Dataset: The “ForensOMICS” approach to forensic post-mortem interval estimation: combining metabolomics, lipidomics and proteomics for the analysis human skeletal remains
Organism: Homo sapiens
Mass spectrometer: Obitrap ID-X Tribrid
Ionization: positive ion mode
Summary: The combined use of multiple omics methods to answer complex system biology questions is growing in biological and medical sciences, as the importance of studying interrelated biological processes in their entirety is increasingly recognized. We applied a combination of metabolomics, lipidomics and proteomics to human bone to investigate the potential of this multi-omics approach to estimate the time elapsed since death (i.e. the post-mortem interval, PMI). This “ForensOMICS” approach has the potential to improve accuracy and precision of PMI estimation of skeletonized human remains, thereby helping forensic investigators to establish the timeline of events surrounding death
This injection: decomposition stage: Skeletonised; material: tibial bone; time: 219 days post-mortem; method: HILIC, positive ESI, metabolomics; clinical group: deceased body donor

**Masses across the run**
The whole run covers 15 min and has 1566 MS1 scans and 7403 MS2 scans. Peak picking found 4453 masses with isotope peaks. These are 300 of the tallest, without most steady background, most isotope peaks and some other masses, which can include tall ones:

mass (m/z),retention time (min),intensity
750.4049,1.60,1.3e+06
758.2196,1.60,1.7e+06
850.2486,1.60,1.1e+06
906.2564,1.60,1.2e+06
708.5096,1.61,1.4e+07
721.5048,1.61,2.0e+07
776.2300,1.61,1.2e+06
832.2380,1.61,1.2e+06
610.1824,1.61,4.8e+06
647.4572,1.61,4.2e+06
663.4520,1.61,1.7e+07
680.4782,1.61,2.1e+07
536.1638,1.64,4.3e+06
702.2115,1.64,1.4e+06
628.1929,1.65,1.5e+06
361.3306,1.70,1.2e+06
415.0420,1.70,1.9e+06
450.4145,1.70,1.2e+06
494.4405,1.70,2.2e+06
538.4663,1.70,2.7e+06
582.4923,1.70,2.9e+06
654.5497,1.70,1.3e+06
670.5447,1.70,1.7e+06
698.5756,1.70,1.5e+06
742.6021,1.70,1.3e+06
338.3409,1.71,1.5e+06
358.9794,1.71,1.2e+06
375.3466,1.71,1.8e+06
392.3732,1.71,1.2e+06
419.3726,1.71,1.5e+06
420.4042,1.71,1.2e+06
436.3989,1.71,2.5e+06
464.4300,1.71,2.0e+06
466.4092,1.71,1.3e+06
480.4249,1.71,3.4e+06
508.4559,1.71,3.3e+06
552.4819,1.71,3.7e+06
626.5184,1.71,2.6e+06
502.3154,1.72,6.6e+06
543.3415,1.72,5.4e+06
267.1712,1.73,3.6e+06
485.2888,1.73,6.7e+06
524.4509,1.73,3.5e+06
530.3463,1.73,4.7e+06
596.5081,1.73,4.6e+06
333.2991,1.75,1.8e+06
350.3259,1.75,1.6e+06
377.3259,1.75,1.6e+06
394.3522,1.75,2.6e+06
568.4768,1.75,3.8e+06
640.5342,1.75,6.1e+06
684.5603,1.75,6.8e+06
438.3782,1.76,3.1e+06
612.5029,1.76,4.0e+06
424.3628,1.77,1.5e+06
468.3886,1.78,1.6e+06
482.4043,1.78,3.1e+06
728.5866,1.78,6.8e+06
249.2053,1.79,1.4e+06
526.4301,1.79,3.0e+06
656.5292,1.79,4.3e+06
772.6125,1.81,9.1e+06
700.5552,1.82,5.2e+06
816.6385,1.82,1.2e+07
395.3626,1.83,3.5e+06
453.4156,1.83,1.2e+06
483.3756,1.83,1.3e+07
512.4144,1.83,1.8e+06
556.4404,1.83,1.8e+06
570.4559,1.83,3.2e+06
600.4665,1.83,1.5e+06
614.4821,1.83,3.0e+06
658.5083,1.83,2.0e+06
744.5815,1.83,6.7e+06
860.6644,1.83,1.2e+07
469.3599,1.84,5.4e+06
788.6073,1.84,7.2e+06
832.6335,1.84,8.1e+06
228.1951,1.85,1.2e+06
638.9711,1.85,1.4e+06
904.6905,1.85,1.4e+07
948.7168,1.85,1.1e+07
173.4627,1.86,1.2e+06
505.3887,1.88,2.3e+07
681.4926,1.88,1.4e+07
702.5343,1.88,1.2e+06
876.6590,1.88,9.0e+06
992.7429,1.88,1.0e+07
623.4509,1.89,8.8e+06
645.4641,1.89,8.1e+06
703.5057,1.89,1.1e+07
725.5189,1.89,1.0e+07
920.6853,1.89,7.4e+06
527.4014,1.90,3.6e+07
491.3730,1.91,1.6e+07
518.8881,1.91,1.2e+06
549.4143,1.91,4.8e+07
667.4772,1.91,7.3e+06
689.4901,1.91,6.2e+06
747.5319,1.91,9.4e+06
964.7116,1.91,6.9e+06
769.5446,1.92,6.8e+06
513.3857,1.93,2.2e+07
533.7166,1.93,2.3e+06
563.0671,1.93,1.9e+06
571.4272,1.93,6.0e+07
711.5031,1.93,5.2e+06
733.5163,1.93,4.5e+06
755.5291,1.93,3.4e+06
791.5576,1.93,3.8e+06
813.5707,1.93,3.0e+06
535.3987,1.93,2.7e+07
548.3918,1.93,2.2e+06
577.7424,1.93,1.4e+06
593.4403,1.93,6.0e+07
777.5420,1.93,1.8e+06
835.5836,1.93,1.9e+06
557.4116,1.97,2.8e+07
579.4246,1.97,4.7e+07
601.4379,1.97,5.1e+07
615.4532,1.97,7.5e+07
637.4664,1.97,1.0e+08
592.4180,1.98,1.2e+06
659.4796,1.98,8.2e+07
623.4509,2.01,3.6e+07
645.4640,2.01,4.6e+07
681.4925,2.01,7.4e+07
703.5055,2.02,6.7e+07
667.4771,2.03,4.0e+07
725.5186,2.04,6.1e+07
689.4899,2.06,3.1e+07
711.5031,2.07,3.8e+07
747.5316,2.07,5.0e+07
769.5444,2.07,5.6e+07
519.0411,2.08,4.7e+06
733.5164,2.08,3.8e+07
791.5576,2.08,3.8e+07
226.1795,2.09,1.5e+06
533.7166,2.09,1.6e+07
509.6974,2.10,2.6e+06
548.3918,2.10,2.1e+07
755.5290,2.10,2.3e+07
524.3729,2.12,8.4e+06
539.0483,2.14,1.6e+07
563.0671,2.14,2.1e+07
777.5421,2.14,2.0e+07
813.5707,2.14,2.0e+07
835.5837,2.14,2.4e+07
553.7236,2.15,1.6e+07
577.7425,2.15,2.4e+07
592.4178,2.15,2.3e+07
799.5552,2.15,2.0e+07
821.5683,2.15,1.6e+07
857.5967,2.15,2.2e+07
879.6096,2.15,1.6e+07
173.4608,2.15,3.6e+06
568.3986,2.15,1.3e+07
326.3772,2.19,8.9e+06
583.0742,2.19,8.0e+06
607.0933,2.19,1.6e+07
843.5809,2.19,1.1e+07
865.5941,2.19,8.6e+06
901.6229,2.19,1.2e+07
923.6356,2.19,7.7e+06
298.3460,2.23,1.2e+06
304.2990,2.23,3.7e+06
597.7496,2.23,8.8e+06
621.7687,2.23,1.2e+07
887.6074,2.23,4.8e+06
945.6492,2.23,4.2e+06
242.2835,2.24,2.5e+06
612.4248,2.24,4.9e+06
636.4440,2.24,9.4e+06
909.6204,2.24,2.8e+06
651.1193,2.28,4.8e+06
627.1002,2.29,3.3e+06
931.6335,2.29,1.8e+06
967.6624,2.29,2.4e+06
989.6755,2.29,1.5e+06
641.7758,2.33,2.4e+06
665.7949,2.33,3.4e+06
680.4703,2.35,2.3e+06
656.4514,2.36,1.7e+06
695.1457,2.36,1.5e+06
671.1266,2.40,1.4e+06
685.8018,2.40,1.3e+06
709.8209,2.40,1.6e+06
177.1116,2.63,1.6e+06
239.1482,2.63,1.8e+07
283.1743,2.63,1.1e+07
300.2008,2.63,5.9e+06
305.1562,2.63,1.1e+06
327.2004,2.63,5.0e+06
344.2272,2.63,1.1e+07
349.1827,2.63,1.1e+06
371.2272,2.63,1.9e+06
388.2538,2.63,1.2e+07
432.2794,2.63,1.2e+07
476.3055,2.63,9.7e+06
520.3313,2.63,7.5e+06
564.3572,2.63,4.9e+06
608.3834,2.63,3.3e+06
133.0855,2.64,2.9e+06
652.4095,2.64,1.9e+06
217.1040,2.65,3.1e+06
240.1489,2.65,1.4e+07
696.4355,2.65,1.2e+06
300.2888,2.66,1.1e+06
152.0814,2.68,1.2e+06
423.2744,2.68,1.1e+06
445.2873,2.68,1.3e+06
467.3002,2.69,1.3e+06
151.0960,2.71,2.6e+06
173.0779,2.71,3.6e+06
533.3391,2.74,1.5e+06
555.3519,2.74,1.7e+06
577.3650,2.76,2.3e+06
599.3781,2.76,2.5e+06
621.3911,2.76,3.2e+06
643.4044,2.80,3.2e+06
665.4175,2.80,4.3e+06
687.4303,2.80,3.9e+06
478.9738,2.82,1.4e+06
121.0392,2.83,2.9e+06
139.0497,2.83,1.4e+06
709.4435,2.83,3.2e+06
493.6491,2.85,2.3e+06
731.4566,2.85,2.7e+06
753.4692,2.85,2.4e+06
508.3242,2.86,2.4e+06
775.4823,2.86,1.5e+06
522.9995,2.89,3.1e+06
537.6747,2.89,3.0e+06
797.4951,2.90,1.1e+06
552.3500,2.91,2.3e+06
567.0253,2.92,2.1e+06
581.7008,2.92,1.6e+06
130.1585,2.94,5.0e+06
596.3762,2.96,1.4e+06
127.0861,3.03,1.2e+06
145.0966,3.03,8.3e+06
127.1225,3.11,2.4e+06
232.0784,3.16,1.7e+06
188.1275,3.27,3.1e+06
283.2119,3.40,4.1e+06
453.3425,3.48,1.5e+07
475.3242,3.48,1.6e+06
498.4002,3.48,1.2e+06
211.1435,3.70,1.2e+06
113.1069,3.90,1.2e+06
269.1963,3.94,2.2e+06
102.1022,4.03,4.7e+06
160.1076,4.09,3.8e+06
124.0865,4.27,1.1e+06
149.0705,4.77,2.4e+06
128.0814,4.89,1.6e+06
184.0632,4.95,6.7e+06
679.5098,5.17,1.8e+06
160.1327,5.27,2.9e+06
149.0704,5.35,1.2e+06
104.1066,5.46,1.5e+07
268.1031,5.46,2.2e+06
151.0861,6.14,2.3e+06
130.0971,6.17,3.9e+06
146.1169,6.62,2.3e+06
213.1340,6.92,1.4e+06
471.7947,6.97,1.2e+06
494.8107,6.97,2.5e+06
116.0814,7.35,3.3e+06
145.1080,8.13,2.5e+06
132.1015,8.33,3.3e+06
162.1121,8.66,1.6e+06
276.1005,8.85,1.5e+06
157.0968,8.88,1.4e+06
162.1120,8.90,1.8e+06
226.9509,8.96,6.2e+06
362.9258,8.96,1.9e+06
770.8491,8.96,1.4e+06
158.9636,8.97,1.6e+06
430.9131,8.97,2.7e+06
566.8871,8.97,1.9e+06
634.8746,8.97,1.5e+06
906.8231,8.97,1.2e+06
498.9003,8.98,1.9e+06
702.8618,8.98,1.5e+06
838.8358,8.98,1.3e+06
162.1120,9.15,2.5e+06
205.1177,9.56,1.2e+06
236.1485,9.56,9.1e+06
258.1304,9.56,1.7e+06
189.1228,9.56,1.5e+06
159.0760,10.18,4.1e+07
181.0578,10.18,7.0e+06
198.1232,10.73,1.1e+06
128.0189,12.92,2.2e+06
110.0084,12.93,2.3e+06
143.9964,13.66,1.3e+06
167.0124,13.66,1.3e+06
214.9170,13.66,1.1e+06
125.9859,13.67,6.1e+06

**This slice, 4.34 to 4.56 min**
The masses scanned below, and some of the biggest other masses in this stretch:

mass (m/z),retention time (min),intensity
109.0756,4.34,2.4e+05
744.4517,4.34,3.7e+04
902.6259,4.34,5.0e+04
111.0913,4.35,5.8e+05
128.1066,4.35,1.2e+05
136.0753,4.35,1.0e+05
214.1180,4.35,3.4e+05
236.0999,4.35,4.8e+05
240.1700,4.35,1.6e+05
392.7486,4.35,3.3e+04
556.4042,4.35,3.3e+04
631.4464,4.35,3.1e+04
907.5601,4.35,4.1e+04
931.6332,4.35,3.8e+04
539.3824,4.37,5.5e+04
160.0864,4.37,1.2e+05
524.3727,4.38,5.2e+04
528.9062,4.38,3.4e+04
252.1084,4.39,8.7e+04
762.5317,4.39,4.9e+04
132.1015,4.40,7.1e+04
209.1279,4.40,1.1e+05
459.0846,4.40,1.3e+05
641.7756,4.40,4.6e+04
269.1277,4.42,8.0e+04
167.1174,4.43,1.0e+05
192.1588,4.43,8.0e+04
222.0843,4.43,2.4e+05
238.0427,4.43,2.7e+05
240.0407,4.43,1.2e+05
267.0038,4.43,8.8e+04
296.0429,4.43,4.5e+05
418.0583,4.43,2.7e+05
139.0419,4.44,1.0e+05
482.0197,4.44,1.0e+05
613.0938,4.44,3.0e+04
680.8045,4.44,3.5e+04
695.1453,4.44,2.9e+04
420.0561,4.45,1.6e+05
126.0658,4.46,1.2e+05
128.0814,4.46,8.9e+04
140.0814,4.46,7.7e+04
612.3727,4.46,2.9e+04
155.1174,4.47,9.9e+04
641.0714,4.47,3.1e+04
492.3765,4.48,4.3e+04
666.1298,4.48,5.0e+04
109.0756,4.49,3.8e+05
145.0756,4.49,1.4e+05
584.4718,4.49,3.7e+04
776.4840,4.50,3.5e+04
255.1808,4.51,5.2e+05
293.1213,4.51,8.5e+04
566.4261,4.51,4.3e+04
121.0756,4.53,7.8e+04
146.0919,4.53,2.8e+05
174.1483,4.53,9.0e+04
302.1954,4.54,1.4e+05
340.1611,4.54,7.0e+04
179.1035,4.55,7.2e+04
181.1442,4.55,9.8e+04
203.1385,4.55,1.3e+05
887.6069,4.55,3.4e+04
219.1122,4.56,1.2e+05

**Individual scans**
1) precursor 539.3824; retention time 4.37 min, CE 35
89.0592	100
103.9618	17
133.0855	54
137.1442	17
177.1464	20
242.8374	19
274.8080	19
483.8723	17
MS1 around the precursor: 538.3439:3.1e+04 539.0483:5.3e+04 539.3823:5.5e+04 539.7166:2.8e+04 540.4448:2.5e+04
Tentative composition C33H51N2O4+. The spectrum may be mixed.

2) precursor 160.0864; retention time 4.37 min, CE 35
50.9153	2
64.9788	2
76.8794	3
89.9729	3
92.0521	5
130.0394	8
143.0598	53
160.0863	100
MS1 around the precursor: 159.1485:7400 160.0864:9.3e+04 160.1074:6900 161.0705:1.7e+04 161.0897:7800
C9H10N3+; most likely C9H9N3 as [M+H]+. No structure assigned.
Ranked candidates for C9H9N3 [M+H]+:
  4-methyl-2-quinazolinamine, Cc1nc(N)nc2ccccc12 (0.11)
  2H-isoindole-5-carboximidamide, N=C(N)c1ccc2c[nH]cc2c1 (0.05)
  none of these (0.84)

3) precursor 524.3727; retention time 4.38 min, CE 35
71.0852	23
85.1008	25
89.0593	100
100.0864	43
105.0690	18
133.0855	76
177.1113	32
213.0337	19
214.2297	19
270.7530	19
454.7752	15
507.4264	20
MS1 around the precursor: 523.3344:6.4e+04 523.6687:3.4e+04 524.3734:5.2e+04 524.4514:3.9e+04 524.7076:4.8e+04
Unassigned. The spectrum may be mixed.

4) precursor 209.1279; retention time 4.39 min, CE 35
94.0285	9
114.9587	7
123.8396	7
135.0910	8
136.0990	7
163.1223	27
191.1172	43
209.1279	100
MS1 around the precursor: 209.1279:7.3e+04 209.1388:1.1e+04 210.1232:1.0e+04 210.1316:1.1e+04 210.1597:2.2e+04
Composition C11H17N2O2+; not identified further.

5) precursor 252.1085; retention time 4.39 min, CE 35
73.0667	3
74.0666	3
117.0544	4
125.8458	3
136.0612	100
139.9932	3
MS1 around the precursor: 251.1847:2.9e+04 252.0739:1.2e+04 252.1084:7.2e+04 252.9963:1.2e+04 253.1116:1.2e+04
[M+H]+ of C10H13N5O3; best candidate, uncertain: Deoxyadenosine, Nc1ncnc2c1ncn2C1CC(O)C(CO)O1.
Ranked candidates for C10H13N5O3 [M+H]+:
  Deoxyadenosine, Nc1ncnc2c1ncn2C1CC(O)C(CO)O1 (0.52)
  cordycepin, Nc1ncnc2c1ncn2C1OC(CO)CC1O (0.09)
  5'-deoxyadenosine, CC1OC(n2cnc3c(N)ncnc32)C(O)C1O (0.06)
  Oxetanocin A, Nc1ncnc2c1ncn2C1OC(CO)C1CO (0.04)
  none of these (0.29)

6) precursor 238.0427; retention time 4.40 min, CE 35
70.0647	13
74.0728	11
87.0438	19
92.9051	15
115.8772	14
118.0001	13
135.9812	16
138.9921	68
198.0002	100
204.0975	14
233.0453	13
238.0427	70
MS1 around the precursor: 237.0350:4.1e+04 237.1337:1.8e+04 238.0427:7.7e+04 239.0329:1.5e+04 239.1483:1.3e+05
Unknown.

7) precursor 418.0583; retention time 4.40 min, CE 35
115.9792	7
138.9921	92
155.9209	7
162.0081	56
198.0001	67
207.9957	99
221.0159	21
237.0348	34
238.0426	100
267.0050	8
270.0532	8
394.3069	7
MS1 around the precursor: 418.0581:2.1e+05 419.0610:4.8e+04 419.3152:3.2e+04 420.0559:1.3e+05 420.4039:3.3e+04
Likely metal adduct ion.

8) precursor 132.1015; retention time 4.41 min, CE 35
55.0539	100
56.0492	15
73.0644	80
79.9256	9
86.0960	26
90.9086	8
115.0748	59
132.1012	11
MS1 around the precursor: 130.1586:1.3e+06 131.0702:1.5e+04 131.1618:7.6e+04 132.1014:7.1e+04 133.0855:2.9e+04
Tentatively methyl 5-aminopentanoate, COC(=O)CCCCN or a related isomer (C6H13NO2, [M+H]+).

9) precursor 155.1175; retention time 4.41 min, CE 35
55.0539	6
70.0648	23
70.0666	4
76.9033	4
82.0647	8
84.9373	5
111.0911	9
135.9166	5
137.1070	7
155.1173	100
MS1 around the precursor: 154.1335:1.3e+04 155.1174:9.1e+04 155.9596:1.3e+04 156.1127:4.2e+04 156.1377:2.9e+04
Composition C8H15N2O+; not identified further.

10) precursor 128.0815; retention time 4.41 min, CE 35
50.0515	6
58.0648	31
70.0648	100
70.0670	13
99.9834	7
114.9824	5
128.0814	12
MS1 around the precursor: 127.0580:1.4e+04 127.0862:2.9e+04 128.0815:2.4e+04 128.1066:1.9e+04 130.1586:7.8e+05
Composition C5H10N3O+; not identified further.

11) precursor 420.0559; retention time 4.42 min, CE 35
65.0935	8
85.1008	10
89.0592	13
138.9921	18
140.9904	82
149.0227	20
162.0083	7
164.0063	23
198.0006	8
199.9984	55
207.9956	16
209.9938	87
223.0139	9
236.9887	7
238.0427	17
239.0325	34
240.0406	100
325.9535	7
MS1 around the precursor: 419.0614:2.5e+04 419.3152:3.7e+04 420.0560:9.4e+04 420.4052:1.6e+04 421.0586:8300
Not annotated.

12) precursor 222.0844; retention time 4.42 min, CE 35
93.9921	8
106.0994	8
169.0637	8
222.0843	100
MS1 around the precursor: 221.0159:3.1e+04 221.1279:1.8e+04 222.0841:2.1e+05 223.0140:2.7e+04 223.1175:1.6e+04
Composition C8H13N3NaO3+; not identified further. Another ion of the same compound would help confirm this.

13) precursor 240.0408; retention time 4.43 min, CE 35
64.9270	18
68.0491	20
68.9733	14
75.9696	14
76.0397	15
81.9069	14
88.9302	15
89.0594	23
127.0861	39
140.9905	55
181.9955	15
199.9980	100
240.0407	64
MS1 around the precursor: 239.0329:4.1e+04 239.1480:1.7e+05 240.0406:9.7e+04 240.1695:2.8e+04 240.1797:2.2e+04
Unknown.

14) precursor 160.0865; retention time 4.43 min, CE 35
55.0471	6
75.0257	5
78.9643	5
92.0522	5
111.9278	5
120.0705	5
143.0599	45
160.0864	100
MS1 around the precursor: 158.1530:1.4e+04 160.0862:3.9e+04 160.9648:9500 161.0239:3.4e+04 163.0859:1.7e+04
C9H10N3+; most likely C9H9N3 as [M+H]+. No structure assigned.
Ranked candidates for C9H9N3 [M+H]+:
  4-methyl-2-quinazolinamine, Cc1nc(N)nc2ccccc12 (0.15)
  2H-isoindole-5-carboximidamide, N=C(N)c1ccc2c[nH]cc2c1 (0.06)
  2H-isoindole-1-carboximidamide, N=C(N)c1[nH]cc2ccccc12 (0.03)
  none of these (0.76)

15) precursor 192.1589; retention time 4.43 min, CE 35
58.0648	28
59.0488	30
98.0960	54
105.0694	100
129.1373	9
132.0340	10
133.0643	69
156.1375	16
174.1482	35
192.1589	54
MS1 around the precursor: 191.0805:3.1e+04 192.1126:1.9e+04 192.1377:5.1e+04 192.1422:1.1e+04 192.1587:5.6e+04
Likely Triisopropanolamine, CC(O)CN(CC(C)O)CC(C)O (C9H21NO3, [M+H]+). Likely class: Organonitrogen compounds. The spectrum may be mixed.
Ranked candidates for C9H21NO3 [M+H]+:
  Triisopropanolamine, CC(O)CN(CC(C)O)CC(C)O (0.84)
  none of these (0.16)

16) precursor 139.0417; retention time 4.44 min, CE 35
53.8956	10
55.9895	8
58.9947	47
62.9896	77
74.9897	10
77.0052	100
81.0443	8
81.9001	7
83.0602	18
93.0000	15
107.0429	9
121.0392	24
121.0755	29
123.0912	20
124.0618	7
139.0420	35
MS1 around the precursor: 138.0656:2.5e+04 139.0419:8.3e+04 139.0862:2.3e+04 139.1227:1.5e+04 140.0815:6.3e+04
C4H11O3S+; most likely C4H10O3S as [M+H]+. No structure assigned.
Ranked candidates for C4H10O3S [M+H]+:
  bis(2-hydroxyethyl)-oxidosulfanium, [O-][S+](CCO)CCO (0.21)
  none of these (0.79)

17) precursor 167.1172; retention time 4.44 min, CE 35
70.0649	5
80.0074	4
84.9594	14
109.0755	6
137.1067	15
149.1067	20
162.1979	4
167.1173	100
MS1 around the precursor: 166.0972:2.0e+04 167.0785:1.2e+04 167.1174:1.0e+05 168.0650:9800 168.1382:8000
C9H15N2O+; most likely C9H14N2O as [M+H]+. No structure assigned.

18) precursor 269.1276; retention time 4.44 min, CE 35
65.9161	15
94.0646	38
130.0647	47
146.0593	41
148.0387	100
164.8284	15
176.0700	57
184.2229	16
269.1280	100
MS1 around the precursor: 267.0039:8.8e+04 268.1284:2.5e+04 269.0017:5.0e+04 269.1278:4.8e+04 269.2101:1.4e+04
C16H17N2O2+; most likely C16H16N2O2 as [M+H]+. No structure assigned. The spectrum may be mixed.

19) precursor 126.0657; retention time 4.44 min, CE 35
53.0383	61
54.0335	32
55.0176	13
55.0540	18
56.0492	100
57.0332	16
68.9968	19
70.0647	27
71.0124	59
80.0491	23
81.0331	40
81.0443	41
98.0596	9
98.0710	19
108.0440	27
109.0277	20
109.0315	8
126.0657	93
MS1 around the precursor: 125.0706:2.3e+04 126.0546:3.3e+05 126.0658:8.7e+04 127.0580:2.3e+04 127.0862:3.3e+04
C5H8N3O+; most likely C5H7N3O as [M+H]+. No structure assigned.

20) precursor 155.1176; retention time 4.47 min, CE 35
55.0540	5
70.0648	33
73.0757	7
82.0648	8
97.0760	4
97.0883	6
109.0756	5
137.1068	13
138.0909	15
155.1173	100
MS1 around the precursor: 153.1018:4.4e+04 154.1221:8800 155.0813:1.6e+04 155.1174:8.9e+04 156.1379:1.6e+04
Composition C8H15N2O+; not identified further.

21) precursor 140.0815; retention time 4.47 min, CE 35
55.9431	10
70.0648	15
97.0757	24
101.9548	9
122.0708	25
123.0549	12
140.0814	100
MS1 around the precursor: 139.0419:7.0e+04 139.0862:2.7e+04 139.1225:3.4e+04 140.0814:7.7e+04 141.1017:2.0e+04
C6H10N3O+; most likely C6H9N3O as [M+H]+. No structure assigned.
Ranked candidates for C6H9N3O [M+H]+:
  4-Amino-5-hydroxymethyl-2-methylpyrimidine, Cc1ncc(CO)c(=N)[nH]1 (0.18)
  none of these (0.82)

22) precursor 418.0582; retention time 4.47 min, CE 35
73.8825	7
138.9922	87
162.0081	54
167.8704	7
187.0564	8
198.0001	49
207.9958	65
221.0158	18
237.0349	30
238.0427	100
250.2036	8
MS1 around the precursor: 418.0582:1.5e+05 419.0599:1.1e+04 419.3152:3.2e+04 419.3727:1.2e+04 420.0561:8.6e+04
Likely metal adduct ion.

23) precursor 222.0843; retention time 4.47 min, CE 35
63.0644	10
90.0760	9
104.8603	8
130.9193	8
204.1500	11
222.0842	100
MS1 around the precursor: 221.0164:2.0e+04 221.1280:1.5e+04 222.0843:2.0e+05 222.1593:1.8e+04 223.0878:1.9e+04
Composition C8H13N3NaO3+; not identified further. Another ion of the same compound would help confirm this.

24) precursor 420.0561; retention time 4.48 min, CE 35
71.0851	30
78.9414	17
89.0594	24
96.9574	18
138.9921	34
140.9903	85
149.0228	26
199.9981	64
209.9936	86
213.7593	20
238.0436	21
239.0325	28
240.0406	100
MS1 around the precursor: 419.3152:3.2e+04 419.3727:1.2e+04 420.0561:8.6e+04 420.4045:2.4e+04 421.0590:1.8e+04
No confident match or formula.

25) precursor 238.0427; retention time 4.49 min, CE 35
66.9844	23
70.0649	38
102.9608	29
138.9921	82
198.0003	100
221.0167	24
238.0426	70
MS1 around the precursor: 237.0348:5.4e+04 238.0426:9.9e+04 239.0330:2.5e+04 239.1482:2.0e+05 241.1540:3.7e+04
Mass differences fit NH3 to 221.0167.

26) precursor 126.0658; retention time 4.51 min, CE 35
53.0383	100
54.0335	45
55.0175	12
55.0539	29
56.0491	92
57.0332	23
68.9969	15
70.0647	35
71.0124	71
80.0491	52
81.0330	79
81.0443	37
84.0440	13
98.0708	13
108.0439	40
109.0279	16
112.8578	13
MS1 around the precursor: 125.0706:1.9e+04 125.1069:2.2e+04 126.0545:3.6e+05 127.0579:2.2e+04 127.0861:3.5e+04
C5H8N3O+; most likely C5H7N3O as [M+H]+. No structure assigned.

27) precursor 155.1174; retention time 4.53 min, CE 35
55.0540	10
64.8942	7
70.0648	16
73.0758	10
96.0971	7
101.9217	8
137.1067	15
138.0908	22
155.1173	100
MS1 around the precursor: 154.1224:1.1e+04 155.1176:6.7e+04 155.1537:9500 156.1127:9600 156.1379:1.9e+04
Composition C8H15N2O+; not identified further.

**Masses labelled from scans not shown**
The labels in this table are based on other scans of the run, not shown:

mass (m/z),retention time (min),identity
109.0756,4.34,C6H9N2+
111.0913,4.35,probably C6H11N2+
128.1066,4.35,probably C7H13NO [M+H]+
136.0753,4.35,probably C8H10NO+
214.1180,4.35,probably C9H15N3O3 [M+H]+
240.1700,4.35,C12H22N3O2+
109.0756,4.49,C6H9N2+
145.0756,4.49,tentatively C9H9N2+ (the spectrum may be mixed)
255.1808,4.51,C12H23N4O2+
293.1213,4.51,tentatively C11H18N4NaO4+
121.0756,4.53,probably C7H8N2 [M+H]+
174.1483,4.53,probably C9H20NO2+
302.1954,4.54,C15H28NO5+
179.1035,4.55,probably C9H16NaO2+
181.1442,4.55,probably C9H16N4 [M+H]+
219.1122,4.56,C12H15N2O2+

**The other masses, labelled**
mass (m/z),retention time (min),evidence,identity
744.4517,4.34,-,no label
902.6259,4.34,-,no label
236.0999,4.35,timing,probably [M+Na]+ of the molecule that gives 214.1180 (C9H15N3O3)
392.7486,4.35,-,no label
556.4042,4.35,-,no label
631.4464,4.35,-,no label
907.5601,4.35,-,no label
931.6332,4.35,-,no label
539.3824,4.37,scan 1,tentatively C33H51N2O4+ (the spectrum may be mixed)
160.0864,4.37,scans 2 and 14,probably C9H9N3 [M+H]+
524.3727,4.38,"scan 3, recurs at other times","no label (perhaps background, or a peak's tail)"
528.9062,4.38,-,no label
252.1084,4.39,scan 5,"tentatively Deoxyadenosine, C10H13N5O3 [M+H]+"
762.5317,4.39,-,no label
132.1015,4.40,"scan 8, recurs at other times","tentatively methyl 5-aminopentanoate or an isomer, C6H13NO2 [M+H]+ (perhaps background, or a peak's tail)"
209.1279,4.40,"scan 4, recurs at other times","C11H17N2O2+ (perhaps background, or a peak's tail)"
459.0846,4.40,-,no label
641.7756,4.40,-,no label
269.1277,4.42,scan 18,probably C16H16N2O2 [M+H]+ (the spectrum may be mixed)
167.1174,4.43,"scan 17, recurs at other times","probably C9H14N2O [M+H]+ (perhaps background, or a peak's tail)"
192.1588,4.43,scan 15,"likely Triisopropanolamine, C9H21NO3 [M+H]+ (the spectrum may be mixed), usually a lab contaminant"
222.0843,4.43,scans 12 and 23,probably C8H13N3NaO3+
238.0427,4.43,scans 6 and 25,no label
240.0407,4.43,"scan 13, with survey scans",probably an isotope peak of 238.0427
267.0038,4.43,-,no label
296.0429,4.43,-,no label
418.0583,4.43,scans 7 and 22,probably a metal adduct ion
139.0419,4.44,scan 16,probably C4H10O3S [M+H]+
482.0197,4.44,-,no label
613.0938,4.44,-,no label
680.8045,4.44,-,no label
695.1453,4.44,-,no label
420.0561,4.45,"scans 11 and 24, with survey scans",probably an isotope peak of 418.0583
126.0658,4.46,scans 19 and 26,probably C5H7N3O [M+H]+
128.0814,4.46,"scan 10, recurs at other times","C5H10N3O+ (perhaps background, or a peak's tail)"
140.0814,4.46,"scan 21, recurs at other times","probably C6H9N3O [M+H]+ (perhaps background, or a peak's tail)"
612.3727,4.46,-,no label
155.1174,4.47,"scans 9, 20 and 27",C8H15N2O+
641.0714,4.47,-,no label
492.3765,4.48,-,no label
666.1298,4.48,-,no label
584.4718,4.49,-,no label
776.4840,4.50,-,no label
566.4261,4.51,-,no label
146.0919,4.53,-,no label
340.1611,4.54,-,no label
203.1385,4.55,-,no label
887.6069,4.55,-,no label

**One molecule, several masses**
- At 4.35 min, 2 masses probably come from one molecule, C9H15N3O3: 214.1180 [M+H]+ and 236.0999 [M+Na]+.